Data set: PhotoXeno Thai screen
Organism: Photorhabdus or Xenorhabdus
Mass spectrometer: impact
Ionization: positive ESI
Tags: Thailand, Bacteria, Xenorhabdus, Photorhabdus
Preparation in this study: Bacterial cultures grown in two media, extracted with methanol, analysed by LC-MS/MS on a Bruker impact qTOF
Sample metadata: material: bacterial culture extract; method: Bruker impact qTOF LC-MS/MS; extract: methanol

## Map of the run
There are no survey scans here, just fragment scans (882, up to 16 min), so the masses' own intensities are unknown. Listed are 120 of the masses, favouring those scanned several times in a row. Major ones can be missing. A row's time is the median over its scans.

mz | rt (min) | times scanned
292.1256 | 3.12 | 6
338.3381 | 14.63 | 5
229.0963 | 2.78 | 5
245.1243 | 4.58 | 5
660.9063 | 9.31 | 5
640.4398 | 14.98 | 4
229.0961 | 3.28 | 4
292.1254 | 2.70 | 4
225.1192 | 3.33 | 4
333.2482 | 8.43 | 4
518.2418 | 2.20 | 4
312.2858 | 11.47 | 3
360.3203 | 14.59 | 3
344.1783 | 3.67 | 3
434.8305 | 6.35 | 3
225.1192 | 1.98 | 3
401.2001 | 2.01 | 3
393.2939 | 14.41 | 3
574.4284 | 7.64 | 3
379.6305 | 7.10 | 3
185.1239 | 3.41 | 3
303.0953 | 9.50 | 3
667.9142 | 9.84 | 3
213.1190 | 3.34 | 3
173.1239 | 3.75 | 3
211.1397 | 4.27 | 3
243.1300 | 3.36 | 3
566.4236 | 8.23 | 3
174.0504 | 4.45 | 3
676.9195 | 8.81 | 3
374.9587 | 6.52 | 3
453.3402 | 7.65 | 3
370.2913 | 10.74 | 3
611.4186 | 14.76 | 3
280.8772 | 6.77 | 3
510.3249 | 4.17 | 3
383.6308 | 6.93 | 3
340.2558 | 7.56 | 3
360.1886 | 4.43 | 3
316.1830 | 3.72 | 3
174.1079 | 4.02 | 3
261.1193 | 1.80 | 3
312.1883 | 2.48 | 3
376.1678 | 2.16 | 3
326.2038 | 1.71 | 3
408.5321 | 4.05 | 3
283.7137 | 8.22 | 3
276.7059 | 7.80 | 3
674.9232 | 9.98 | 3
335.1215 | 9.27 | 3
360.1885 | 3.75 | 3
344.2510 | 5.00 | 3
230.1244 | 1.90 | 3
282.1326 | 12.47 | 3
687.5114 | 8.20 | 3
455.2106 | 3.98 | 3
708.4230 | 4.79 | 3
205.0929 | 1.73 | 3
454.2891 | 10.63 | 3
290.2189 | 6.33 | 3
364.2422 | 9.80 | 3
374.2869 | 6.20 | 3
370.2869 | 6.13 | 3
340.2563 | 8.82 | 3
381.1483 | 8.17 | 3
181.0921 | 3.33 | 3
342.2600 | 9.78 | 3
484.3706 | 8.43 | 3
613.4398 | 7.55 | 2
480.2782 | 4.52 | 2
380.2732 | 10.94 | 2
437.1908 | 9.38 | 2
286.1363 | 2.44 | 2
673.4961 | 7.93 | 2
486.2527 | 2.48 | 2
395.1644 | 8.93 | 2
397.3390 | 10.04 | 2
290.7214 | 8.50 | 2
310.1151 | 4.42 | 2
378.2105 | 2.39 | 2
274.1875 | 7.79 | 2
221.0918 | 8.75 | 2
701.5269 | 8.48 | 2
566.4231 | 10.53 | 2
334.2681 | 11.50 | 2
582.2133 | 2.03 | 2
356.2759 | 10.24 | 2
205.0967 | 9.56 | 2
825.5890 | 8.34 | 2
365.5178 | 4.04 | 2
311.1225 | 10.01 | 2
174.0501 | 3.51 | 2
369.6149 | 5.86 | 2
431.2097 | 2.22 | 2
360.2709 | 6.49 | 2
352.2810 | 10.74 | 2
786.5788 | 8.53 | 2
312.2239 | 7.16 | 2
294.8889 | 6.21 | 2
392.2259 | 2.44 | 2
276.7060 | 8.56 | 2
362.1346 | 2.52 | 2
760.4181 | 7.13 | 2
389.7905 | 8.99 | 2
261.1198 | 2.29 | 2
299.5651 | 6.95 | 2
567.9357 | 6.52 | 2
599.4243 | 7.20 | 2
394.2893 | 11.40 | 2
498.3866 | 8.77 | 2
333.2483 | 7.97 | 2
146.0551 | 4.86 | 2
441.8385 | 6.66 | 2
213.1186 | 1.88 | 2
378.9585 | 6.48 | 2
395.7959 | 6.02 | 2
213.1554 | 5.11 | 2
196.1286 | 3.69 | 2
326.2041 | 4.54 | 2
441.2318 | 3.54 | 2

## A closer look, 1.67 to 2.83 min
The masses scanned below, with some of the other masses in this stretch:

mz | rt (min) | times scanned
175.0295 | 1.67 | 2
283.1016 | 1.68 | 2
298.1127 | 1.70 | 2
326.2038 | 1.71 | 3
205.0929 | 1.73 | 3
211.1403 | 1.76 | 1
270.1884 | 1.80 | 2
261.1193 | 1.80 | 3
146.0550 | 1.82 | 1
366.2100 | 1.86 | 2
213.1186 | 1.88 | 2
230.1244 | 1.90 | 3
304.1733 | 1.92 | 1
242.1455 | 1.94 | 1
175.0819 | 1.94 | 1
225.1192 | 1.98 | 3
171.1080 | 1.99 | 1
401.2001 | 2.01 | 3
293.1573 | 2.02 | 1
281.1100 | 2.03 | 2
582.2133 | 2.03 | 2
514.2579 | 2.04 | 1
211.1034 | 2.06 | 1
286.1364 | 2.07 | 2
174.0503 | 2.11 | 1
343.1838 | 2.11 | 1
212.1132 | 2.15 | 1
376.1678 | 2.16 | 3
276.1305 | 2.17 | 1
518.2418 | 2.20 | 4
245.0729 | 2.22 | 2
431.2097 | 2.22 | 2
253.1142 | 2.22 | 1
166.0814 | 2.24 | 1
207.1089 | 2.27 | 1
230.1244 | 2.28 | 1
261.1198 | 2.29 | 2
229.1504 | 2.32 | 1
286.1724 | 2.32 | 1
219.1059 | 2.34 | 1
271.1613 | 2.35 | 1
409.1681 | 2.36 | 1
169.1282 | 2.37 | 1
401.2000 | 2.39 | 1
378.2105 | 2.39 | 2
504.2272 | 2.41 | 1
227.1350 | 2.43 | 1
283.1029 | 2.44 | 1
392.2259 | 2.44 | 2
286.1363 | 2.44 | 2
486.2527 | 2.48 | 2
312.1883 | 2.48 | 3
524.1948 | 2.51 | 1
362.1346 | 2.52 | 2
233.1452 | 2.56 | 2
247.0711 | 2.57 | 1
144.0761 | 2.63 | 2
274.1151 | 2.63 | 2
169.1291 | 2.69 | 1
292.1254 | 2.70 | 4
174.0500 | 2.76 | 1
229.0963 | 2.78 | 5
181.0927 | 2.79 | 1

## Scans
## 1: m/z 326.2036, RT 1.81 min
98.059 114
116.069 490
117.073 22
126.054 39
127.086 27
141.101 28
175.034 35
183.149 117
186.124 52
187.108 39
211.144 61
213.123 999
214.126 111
[M+H]+ of C16H27N3O4; a weak lead is Ile-Pro-Pro, CCC(C)C(N)C(=O)N1CCCC1C(=O)N1CCCC1C(=O)O or something close to it. (p = 0.52). Class: Polypeptides.
Ranked candidates for C16H27N3O4 [M+H]+:
Ile-Pro-Pro, CCC(C)C(N)C(=O)N1CCCC1C(=O)N1CCCC1C(=O)O 38%
Leu-Pro-Pro, CC(C)CC(N)C(=O)N1CCCC1C(=O)N1CCCC1C(=O)O 30%
none of these 32%
Assigned peaks:
98.059 C5H8NO+
116.069 C5H10NO2+
183.149 C10H19N2O+
186.124 C8H16N3O2+
211.144 C11H19N2O2+
213.123 C10H17N2O3+

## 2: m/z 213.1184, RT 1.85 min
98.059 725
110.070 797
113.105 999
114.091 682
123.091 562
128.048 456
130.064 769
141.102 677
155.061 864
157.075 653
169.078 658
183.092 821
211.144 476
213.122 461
By mass alone: 113.105 C6H13N2+. No formula scored well. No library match.

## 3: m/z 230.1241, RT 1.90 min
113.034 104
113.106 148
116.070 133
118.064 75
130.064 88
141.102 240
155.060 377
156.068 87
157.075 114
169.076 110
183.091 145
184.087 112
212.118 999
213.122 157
By mass alone: 113.106 C6H13N2+. No formula scored well. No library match.

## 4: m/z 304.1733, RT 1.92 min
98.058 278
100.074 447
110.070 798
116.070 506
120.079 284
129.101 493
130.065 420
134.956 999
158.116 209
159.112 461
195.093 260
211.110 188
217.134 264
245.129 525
Ion formula probably C15H22N5O2+. This scan alone may not settle the call. (p = 0.89).
Assigned peaks:
100.074 C5H10NO+
110.070 C5H8N3+
116.070 C5H10NO2+
120.079 C8H10N+
130.065 C9H8N+
158.116 C8H16NO2+
159.112 C7H15N2O2+
195.093 C13H11N2+
217.134 C13H17N2O+ (loss of C2H5N3O)
245.129 C14H17N2O2+ (loss of CH5N3)

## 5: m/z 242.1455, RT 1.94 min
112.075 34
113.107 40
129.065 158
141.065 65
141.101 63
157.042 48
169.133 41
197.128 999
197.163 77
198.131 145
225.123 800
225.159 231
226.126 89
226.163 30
Ion formula probably C11H20N3O3+. (p = 0.85).
Assigned peaks:
113.107 C6H13N2+
129.065 C5H9N2O2+
141.065 C6H9N2O2+
141.101 C7H13N2O+
169.133 C9H17N2O+ (loss of C2H3NO2)
197.128 C10H17N2O2+ (loss of CH3NO)
225.123 C11H17N2O3+ (loss of NH3)

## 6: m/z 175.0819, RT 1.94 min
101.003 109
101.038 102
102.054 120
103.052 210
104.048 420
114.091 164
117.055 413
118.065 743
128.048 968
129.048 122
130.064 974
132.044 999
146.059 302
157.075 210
By mass alone: 102.054 C4H8NO2+. No formula scored well. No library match.

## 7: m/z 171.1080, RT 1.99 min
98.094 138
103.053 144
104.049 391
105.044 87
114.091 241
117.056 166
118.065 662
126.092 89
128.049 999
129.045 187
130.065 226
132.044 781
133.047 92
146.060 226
No formula scored well. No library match.

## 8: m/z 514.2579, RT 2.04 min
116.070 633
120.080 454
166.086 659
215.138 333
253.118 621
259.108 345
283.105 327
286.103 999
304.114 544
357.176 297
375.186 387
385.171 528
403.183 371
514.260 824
By mass alone: 116.070 C5H10NO2+. No formula scored well. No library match.

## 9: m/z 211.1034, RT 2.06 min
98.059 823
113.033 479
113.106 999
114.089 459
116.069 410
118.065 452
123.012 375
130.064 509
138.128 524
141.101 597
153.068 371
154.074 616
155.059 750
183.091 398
By mass alone: 138.128 C9H16N+, 116.069 C5H10NO2+, 113.106 C6H13N2+. No formula scored well. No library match.

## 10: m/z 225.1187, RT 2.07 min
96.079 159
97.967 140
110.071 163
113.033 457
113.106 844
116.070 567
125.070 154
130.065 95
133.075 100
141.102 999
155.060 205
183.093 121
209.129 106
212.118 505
By mass alone: 116.070 C5H10NO2+, 113.106 C6H13N2+. No formula scored well. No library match.

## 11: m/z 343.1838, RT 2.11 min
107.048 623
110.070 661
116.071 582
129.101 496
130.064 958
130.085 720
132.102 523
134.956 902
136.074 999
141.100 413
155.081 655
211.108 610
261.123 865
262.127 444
By mass alone: 116.071 C5H10NO2+. No formula scored well. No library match.

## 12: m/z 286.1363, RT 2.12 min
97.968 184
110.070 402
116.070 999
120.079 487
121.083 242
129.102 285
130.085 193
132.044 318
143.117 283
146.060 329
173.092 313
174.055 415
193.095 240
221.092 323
By mass alone: 116.070 C5H10NO2+. No formula scored well. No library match.

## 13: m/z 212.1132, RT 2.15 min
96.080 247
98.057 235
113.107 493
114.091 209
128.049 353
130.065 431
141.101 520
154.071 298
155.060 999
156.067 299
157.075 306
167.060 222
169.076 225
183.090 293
By mass alone: 113.107 C6H13N2+. No formula scored well. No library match.

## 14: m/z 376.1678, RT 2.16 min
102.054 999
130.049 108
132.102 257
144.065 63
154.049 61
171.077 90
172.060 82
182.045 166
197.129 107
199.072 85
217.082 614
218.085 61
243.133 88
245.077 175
C15H26N3O8+; most likely C15H25N3O8 as [M+H]+. No structure assigned. (p = 0.97). Class: Polypeptides.
Ranked candidates for C15H25N3O8 [M+H]+:
Asp-Glu-Ile, CCC(C)C(NC(=O)C(CCC(=O)O)NC(=O)C(N)CC(=O)O)C(=O)O 7%
Asp-Glu-Leu, CC(C)CC(NC(=O)C(CCC(=O)O)NC(=O)C(N)CC(=O)O)C(=O)O 6%
none of these 87%
Assigned peaks:
102.054 C4H8NO2+
130.049 C5H8NO3+
132.102 C6H14NO2+
144.065 C6H10NO3+
154.049 C7H8NO3+
171.077 C7H11N2O3+
172.060 C7H10NO4+
182.045 C8H8NO4+
197.129 C10H17N2O2+
199.072 C8H11N2O4+
217.082 C8H13N2O5+
243.133 C11H19N2O4+

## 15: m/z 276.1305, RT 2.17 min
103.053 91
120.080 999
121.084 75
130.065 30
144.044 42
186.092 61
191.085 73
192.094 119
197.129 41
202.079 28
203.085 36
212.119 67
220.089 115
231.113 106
[M+H]+ of C14H17N3O3; a weak lead is Cyclo(S-Phe-S-Gln), NC(=O)CCC1NC(=O)C(Cc2ccccc2)NC1=O or something close to it. This scan alone may not settle the call. (p = 0.53).
Assigned peaks:
103.053 C8H7+
120.080 C8H10N+
144.044 C9H6NO+
186.092 C12H12NO+ (loss of C2H6N2O2)
212.119 C13H14N3+ (loss of CH2O2 + H2O)
231.113 C13H15N2O2+ (loss of CH3NO)

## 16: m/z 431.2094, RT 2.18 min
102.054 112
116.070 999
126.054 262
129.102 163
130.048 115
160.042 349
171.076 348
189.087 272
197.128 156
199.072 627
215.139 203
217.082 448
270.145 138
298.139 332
C18H31N4O8+; most likely C18H30N4O8 as [M+H]+. No structure assigned. (p = 0.85).
Assigned peaks:
102.054 C4H8NO2+
116.070 C5H10NO2+
126.054 C6H8NO2+
130.048 C5H8NO3+
171.076 C7H11N2O3+
189.087 C7H13N2O4+
197.128 C10H17N2O2+
199.072 C8H11N2O4+
298.139 C13H20N3O5+

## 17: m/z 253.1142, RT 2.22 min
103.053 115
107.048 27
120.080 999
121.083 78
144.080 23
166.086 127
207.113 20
[M+H]+ of C12H16N2O4; a weak lead is Ser-phe, NC(CO)C(=O)NC(Cc1ccccc1)C(=O)O or something close to it. (p = 0.68). Class: Carboxylic acids and derivatives.
Assigned peaks:
103.053 C8H7+
120.080 C8H10N+
166.086 C9H12NO2+ (loss of C3H5NO2)

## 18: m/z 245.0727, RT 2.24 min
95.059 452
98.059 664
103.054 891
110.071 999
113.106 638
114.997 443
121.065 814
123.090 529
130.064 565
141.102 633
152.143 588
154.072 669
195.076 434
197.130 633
Tentative formulas, best first: C13H13N2OS+ 0.68. The first would be C13H12N2OS as [M+H]+. Under C13H13N2OS+: assigned product ions: 130.064 C9H8N+, 121.065 C8H9O+, 114.997 C3H3N2OS+, 103.054 C8H7+, 98.059 C5H8NO+, 95.059 C5H7N2+. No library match.

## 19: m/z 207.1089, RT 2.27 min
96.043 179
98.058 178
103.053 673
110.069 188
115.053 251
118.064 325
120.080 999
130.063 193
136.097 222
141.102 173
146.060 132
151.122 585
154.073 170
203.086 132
No formula scored well. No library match.

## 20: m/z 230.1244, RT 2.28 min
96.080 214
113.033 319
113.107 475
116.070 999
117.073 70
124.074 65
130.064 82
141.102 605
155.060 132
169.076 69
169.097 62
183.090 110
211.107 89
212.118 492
By mass alone: 113.107 C6H13N2+. No formula scored well. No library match.

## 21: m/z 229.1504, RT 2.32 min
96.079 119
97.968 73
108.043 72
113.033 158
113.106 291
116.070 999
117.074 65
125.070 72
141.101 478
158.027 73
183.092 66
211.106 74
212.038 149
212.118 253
C11H21N2O3+; most likely C11H20N2O3 as [M+H]+. No structure assigned. This scan alone may not settle the call. (p = 0.76).
Assigned peaks:
96.079 C6H10N+
108.043 C6H6NO+
113.033 C4H5N2O2+
113.106 C6H13N2+
116.070 C5H10NO2+
125.070 C6H9N2O+
141.101 C7H13N2O+ (loss of C4H8O2)

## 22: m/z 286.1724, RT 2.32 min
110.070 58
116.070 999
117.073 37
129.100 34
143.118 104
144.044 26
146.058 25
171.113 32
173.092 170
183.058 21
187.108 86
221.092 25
By mass alone: 116.070 C5H10NO2+. No formula scored well. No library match. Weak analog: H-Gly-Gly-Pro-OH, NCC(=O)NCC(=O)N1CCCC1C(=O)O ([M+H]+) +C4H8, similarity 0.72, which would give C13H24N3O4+.

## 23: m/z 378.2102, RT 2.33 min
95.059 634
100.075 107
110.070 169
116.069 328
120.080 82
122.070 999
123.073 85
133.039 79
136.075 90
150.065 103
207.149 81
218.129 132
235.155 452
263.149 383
By mass alone: 116.069 C5H10NO2+. No formula scored well. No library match.

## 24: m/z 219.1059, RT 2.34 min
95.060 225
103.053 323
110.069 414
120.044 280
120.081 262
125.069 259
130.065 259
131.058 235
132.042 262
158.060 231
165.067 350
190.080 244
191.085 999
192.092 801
No formula scored well. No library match.

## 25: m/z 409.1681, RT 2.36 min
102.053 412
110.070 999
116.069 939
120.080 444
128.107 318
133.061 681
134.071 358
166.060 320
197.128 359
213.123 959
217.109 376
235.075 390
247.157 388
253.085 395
[M+H]+ of C18H24N4O7; a weak lead is Asp-Gln-Phe, NC(=O)CCC(NC(=O)C(N)CC(=O)O)C(=O)NC(Cc1ccccc1)C(=O)O or something close to it. This scan alone may not settle the call. (p = 0.65).
Assigned peaks:
110.070 C5H8N3+
116.069 C5H10NO2+
120.080 C8H10N+
128.107 C7H14NO+
133.061 C4H9N2O3+
134.071 C7H8N3+
166.060 C7H8N3O2+
197.128 C10H17N2O2+
213.123 C10H17N2O3+
235.075 C16H11O2+
253.085 C16H13O3+

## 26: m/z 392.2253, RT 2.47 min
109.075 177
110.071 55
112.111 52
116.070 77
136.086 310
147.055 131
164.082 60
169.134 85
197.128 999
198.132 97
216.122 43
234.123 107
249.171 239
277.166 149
By mass alone: 116.070 C5H10NO2+, 112.111 C7H14N+. No formula scored well. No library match.

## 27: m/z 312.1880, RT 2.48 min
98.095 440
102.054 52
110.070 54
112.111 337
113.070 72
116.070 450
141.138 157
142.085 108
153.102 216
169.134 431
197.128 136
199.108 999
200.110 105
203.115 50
By mass alone: 141.138 C8H17N2+, 116.070 C5H10NO2+, 112.111 C7H14N+, 102.054 C4H8NO2+, 98.095 C6H12N+. No formula scored well. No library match.

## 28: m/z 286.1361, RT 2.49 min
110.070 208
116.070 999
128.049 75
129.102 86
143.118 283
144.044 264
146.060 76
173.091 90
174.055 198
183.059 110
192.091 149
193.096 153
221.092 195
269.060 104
By mass alone: 116.070 C5H10NO2+. No formula scored well. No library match.

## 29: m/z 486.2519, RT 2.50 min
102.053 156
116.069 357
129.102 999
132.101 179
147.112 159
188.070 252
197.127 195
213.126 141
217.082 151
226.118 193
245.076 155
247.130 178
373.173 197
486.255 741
C21H36N5O8+; most likely C21H37N5O9 as [M+H-H2O]+. No structure assigned. This scan alone may not settle the call. (p = 0.73).
Assigned peaks:
116.069 C5H10NO2+
132.101 C6H14NO2+
147.112 C6H15N2O2+
188.070 C11H10NO2+
197.127 C10H17N2O2+
213.126 C15H17O+
217.082 C8H13N2O5+
226.118 C10H16N3O3+
245.076 C9H13N2O6+
486.255 C21H36N5O8+ precursor

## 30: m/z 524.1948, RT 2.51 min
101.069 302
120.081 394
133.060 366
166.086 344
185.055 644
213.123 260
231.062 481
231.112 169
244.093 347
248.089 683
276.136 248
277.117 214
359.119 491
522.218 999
C22H30N5O10+; most likely C22H29N5O10 as [M+H]+. No structure assigned. (p = 0.97). Class: Polypeptides.
Ranked candidates for C22H29N5O10 [M+H]+:
NC(=O)CCC(NC(=O)C(CC(=O)O)NC(=O)C(N)CC(=O)O)C(=O)NC(Cc1ccccc1)C(=O)O (in silico) 16%
none of these 84%
Assigned peaks:
120.081 C8H10N+
133.060 C4H9N2O3+
166.086 C9H12NO2+
185.055 C7H9N2O4+
213.123 C10H17N2O3+
231.112 C13H15N2O2+
276.136 C19H18NO+
277.117 C14H17N2O4+

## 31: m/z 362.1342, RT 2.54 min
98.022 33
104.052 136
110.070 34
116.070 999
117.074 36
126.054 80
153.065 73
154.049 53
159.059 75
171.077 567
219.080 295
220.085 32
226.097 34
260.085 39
[M+H]+ of C14H23N3O6S; a weak lead is Asp-Met-Pro, CSCCC(NC(=O)C(N)CC(=O)O)C(=O)N1CCCC1C(=O)O or something close to it. (p = 0.52).
Ranked candidates for C14H23N3O6S [M+H]+:
Asp-Met-Pro, CSCCC(NC(=O)C(N)CC(=O)O)C(=O)N1CCCC1C(=O)O 41%
Met-Asp-Pro, CSCCC(N)C(=O)NC(CC(=O)O)C(=O)N1CCCC1C(=O)O 4%
none of these 55%
Assigned peaks:
104.052 C4H10NS+
116.070 C5H10NO2+
126.054 C6H8NO2+
153.065 C7H9N2O2+
154.049 C7H8NO3+
159.059 C6H11N2OS+
171.077 C7H11N2O3+

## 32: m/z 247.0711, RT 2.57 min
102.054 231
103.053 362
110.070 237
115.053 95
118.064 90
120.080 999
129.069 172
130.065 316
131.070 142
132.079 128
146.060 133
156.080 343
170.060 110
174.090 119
By mass alone: 102.054 C4H8NO2+. Tentative formulas, best first: C12H11N2O4+ 0.45. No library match.

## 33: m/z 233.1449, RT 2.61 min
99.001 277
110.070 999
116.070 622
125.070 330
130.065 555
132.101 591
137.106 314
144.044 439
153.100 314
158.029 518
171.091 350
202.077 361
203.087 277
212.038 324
No formula scored well. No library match.

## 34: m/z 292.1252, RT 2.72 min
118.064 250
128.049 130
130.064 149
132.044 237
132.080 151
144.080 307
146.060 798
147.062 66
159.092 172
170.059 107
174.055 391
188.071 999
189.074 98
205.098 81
Tentative formulas, best first: C14H18N3O4+ 0.38. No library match.

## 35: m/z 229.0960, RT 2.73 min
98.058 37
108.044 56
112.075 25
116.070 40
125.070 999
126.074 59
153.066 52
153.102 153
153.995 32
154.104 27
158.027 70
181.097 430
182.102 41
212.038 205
Ion formula probably C13H13N2O2+. This spectrum alone may not be enough to confirm it. (p = 0.66).
Assigned peaks:
108.044 C6H6NO+
125.070 C6H9N2O+
153.066 C7H9N2O2+ (loss of C6H4)

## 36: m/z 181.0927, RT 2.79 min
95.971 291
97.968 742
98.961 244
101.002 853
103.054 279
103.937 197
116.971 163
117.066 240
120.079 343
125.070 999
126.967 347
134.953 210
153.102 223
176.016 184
No formula scored well. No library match.

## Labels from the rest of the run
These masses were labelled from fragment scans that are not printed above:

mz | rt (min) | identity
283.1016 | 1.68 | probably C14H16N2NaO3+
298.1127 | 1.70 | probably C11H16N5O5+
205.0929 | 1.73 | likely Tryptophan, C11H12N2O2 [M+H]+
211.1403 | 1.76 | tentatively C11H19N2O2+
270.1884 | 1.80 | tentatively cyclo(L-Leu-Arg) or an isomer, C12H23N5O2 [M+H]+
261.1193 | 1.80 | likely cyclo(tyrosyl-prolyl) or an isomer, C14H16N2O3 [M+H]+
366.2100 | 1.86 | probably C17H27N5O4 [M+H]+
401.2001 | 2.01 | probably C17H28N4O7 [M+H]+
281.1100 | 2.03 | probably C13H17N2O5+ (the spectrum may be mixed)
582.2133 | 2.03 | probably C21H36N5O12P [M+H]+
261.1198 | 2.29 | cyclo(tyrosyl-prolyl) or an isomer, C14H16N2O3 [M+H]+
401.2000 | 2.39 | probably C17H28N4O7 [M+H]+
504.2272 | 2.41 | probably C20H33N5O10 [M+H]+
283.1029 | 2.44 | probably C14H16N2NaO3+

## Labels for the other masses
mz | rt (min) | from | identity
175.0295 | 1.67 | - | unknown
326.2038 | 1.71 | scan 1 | tentatively Ile-Pro-Pro or an isomer, C16H27N3O4 [M+H]+
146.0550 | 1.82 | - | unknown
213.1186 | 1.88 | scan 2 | unknown
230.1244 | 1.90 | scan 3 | unknown
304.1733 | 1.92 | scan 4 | tentatively C15H22N5O2+
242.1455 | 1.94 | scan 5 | tentatively C11H20N3O3+
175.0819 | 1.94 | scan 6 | unknown
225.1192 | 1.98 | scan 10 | unknown
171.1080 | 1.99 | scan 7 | unknown
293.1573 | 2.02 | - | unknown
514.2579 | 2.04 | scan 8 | unknown
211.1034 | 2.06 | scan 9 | unknown
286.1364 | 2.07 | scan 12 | unknown
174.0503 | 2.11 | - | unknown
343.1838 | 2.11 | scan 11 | unknown
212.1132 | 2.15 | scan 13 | unknown
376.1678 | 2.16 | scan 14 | probably C15H25N3O8 [M+H]+
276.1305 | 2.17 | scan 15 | tentatively Cyclo(S-Phe-S-Gln) or an isomer, C14H17N3O3 [M+H]+
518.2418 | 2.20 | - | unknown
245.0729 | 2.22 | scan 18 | unknown
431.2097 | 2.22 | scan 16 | probably C18H30N4O8 [M+H]+
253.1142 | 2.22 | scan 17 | tentatively Ser-phe or an isomer, C12H16N2O4 [M+H]+
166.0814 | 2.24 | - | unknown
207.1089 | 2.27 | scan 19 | unknown
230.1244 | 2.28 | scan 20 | unknown
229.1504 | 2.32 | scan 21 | probably C11H20N2O3 [M+H]+
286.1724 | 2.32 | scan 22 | unknown
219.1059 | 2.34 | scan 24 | unknown
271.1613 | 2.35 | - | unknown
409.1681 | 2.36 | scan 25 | tentatively Asp-Gln-Phe or an isomer, C18H24N4O7 [M+H]+
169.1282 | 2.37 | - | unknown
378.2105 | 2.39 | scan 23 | unknown
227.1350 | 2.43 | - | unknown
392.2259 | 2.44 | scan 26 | unknown
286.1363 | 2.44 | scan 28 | unknown
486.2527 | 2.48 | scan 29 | probably C21H37N5O9 [M+H-H2O]+
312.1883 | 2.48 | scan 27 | unknown
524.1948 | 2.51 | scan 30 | probably C22H29N5O10 [M+H]+
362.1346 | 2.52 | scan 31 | tentatively Asp-Met-Pro or an isomer, C14H23N3O6S [M+H]+
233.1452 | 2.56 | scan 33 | unknown
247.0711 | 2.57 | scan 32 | unknown
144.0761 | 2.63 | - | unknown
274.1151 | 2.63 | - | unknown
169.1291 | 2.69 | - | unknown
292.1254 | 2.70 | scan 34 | unknown
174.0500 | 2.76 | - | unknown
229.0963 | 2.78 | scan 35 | tentatively C13H13N2O2+
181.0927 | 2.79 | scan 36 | unknown